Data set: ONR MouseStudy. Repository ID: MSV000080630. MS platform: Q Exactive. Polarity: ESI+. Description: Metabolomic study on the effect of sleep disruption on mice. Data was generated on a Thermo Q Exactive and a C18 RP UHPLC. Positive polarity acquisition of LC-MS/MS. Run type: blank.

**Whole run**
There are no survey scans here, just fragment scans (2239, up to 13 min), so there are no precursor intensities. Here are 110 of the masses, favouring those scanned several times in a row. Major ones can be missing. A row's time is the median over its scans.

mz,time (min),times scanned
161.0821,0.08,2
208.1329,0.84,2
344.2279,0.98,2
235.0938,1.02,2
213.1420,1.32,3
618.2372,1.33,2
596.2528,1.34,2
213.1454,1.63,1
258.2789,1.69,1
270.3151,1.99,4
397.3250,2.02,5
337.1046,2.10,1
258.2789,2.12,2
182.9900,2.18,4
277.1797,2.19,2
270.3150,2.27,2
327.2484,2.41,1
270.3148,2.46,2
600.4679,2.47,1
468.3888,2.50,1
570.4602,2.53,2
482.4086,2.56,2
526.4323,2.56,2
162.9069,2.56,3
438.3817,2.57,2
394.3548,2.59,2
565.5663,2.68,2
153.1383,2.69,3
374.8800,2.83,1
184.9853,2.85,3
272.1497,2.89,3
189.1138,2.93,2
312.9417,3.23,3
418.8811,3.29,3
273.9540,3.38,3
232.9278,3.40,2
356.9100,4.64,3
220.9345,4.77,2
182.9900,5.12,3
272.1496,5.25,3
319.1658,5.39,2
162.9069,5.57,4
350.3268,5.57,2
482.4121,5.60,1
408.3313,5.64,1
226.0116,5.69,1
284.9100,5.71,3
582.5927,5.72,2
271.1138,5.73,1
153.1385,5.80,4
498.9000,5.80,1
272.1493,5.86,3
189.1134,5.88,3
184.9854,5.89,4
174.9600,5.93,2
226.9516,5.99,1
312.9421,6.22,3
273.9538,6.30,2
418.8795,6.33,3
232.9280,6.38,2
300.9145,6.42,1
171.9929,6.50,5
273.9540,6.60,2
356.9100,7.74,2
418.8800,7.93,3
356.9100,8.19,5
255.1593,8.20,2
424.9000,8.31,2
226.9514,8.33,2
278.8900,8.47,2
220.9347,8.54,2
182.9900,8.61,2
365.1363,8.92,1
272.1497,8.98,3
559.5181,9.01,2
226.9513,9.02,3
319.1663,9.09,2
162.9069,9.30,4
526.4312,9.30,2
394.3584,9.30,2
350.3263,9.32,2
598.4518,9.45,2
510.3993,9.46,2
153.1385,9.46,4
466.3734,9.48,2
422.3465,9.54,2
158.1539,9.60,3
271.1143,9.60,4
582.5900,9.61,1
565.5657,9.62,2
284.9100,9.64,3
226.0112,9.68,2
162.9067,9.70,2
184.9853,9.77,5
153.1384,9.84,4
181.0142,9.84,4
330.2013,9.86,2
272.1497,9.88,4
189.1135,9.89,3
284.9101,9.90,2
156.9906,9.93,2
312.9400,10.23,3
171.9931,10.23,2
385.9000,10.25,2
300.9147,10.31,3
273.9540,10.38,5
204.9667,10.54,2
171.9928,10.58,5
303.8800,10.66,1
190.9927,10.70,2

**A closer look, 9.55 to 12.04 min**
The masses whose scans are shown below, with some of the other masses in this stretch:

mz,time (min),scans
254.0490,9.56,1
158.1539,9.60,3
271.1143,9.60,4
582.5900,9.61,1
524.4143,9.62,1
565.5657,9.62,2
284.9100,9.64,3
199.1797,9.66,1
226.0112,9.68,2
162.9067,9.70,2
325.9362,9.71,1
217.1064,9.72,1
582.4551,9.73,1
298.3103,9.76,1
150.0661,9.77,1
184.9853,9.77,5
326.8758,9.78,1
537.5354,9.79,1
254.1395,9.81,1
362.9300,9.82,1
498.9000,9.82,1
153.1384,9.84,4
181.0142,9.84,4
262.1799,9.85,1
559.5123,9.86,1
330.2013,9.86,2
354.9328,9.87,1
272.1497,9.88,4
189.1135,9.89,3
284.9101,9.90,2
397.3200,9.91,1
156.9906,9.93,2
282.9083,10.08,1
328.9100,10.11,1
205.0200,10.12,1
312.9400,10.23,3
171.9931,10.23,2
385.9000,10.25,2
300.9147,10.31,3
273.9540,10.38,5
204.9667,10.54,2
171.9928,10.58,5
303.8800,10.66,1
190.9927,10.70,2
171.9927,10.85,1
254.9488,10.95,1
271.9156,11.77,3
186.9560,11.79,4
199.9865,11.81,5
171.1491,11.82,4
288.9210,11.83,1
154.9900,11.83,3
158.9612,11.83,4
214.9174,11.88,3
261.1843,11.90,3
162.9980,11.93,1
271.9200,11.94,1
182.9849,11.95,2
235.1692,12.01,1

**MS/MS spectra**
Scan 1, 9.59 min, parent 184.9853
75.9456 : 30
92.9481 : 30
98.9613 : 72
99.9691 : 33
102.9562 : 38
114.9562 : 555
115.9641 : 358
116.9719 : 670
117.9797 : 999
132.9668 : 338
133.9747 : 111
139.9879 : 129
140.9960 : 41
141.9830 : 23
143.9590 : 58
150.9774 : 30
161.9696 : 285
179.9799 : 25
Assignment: Reads as inorganic or metal-containing ion.

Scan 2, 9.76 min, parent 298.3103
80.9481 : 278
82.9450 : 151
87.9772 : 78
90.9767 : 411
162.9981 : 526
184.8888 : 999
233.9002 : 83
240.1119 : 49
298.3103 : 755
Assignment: Best ion formula, uncertain: C19H40NO+. Much of the strong signal is not assigned to this ion.

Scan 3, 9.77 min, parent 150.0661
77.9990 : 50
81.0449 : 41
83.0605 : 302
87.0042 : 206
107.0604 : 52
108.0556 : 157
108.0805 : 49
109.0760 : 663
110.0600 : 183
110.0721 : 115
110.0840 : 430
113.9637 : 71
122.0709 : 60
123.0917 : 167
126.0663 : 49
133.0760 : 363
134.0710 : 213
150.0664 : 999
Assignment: Best ion formula, uncertain: C7H8N3O+.

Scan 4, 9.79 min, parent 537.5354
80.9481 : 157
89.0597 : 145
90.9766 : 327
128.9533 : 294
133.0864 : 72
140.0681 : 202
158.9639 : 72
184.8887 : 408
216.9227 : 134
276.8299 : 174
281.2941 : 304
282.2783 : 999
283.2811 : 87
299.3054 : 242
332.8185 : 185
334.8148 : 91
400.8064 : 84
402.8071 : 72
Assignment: Ion C34H69N2O2+, likely [M+H]+ of C34H68N2O2; structure open. Much of the strong signal is not assigned to this ion.

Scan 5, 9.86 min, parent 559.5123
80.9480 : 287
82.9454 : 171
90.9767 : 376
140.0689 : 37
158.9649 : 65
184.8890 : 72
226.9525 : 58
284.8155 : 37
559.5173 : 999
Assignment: Reads as inorganic or metal-containing ion.

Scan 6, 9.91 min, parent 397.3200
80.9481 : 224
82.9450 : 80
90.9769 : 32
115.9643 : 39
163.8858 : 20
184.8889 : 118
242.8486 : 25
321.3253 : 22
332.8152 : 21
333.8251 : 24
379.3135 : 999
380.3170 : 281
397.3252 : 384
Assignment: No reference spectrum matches. Formula candidates: C26H41N2O+, score 0.40.

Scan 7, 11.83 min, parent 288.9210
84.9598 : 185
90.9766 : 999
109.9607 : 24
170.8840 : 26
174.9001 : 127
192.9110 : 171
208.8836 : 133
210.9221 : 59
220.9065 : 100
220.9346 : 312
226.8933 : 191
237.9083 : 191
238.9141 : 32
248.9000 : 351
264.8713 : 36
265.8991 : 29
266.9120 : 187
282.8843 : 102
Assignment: Reads as inorganic or metal-containing ion.

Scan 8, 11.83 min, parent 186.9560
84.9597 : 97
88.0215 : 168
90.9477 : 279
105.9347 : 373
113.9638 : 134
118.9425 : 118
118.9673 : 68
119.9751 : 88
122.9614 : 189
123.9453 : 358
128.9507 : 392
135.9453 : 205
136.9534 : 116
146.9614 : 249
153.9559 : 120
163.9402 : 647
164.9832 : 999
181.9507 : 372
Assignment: Reads as inorganic or metal-containing ion.

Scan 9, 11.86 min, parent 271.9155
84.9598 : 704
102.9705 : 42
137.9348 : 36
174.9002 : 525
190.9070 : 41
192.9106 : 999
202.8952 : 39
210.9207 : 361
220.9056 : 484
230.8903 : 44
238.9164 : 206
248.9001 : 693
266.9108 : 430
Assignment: Reads as inorganic or metal-containing ion.

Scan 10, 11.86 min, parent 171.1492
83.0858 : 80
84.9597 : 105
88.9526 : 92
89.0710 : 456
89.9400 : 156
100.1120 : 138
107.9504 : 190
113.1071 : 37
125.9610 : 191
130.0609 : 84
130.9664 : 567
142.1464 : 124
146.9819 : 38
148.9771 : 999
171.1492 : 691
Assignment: Ion C9H19N2O+, likely [M+H]+ of C9H18N2O; structure open. Much of the strong signal is not assigned to this ion.

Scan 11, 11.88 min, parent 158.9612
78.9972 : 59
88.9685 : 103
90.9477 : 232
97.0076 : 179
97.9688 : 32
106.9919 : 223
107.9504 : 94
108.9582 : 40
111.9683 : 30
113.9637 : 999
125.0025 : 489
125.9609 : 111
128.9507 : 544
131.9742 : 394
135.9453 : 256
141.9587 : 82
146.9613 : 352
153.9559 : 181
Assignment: Reads as inorganic or metal-containing ion.

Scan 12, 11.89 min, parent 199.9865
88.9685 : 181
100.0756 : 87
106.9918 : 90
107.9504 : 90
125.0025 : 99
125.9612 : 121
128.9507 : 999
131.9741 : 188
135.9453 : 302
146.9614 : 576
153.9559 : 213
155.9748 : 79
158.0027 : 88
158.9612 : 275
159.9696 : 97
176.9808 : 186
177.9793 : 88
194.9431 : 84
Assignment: Reads as inorganic or metal-containing ion.

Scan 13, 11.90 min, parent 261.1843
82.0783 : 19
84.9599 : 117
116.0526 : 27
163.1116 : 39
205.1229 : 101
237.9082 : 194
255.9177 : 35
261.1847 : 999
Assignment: Composition C17H25O2+; not identified further. A better scan would help confirm this.

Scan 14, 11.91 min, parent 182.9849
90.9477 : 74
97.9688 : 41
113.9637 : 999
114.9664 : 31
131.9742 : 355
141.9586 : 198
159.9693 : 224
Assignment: Reads as inorganic or metal-containing ion.

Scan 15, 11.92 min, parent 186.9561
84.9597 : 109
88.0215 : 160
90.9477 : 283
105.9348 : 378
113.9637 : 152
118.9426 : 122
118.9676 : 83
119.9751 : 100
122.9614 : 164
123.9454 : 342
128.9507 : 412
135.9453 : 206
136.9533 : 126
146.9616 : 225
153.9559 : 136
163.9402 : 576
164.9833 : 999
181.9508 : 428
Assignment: Reads as inorganic or metal-containing ion.

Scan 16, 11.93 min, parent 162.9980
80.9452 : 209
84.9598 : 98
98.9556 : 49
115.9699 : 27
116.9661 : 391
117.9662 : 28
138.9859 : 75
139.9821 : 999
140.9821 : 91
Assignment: Reads as inorganic or metal-containing ion.

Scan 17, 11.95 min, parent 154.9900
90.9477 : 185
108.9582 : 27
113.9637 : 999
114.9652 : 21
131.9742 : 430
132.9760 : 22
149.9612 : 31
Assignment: Reads as inorganic or metal-containing ion.

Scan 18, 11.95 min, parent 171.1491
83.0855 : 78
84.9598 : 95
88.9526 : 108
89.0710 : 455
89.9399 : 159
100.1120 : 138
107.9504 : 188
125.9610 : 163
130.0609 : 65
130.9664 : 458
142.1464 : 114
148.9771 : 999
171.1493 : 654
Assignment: Ion C9H19N2O+, likely [M+H]+ of C9H18N2O; structure open. Much of the strong signal is not assigned to this ion.

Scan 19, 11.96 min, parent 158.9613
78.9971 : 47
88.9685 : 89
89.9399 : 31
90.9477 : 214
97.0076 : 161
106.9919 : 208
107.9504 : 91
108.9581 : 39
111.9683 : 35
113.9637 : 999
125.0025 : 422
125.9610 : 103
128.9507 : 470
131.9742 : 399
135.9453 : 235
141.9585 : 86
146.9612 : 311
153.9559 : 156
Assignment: Reads as salt cluster ion.

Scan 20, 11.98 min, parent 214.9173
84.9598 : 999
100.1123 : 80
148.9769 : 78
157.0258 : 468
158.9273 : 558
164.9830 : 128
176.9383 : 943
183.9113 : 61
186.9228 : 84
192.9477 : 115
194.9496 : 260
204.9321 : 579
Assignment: Reads as inorganic or metal-containing ion.

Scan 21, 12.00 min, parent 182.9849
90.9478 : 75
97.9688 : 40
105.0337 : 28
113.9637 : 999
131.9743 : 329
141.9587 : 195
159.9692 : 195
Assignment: Reads as inorganic or metal-containing ion.

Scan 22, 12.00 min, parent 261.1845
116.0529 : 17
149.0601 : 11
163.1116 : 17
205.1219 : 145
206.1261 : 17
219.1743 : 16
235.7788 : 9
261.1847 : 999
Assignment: Ion C17H25O2+, likely [M+H]+ of C17H24O2; structure open.
Annotated peaks:
- m/z 149.0601 C9H9O2+
- m/z 163.1116 C11H15O+ loss of C6H10O
- m/z 205.1219 C13H17O2+ loss of C4H8
- m/z 219.1743 C15H23O+ loss of C2H2O
- m/z 261.1847 C17H25O2+ precursor

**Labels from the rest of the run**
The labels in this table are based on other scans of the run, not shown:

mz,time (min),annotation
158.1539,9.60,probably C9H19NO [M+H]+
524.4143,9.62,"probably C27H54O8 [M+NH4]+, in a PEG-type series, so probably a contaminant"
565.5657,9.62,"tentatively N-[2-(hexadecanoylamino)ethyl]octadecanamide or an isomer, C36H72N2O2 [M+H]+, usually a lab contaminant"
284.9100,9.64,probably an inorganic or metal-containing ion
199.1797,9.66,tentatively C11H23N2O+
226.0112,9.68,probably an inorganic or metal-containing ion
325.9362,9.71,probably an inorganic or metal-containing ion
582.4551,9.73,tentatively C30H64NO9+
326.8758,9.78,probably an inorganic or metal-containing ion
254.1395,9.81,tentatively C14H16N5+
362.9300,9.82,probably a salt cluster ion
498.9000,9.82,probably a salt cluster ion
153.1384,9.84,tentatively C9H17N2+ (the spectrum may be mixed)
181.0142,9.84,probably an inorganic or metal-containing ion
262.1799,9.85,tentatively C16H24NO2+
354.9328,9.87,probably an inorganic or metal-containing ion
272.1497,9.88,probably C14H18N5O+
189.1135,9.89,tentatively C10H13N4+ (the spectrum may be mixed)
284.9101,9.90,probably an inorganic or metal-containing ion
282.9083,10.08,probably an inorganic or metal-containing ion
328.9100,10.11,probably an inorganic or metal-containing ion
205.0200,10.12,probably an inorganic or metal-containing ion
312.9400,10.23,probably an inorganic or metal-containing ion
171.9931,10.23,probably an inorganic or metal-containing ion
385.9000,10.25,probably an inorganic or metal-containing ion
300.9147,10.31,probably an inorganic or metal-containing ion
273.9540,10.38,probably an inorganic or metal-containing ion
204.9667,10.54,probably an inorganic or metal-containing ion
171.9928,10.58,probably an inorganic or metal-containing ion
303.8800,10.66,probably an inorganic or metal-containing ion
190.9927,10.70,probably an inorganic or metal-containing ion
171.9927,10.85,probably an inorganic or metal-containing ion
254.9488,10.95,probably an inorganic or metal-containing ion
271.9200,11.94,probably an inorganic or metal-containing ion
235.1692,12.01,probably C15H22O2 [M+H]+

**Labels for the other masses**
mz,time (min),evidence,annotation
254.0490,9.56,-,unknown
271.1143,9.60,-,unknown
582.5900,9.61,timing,"probably [M+NH4]+ of the molecule that gives 565.5657 (tentatively N-[2-(hexadecanoylamino)ethyl]octadecanamide or an isomer), usually a lab contaminant"
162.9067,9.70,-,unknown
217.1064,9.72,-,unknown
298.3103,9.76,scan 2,tentatively C19H40NO+ (the spectrum may be mixed)
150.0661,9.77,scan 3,tentatively C7H8N3O+
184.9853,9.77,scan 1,probably an inorganic or metal-containing ion
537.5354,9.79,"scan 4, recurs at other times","probably C34H68N2O2 [M+H]+ (the spectrum may be mixed) (perhaps background, or a peak's tail)"
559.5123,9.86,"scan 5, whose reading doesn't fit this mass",unknown
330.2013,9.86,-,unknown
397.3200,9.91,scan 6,unknown
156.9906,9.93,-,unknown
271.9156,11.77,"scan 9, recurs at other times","probably an inorganic or metal-containing ion (perhaps background, or a peak's tail)"
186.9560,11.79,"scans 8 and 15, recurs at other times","probably an inorganic or metal-containing ion (perhaps background, or a peak's tail)"
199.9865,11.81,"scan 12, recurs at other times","probably an inorganic or metal-containing ion (perhaps background, or a peak's tail)"
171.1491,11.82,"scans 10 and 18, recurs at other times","probably C9H18N2O [M+H]+ (the spectrum may be mixed) (perhaps background, or a peak's tail)"
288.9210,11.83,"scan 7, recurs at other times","probably an inorganic or metal-containing ion (perhaps background, or a peak's tail)"
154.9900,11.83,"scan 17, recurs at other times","probably an inorganic or metal-containing ion (perhaps background, or a peak's tail)"
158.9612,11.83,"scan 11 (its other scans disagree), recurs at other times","probably an inorganic or metal-containing ion (perhaps background, or a peak's tail)"
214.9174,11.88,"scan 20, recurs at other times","probably an inorganic or metal-containing ion (perhaps background, or a peak's tail)"
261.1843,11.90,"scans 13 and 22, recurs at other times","probably C17H24O2 [M+H]+ (perhaps background, or a peak's tail)"
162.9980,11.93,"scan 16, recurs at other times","probably an inorganic or metal-containing ion (perhaps background, or a peak's tail)"
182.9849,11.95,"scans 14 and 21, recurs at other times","probably an inorganic or metal-containing ion (perhaps background, or a peak's tail)"

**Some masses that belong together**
- At 9.62 min, 2 masses probably come from one molecule, tentatively N-[2-(hexadecanoylamino)ethyl]octadecanamide or an isomer (C36H72N2O2), usually a lab contaminant: 565.5657 [M+H]+ and 582.5900 [M+NH4]+.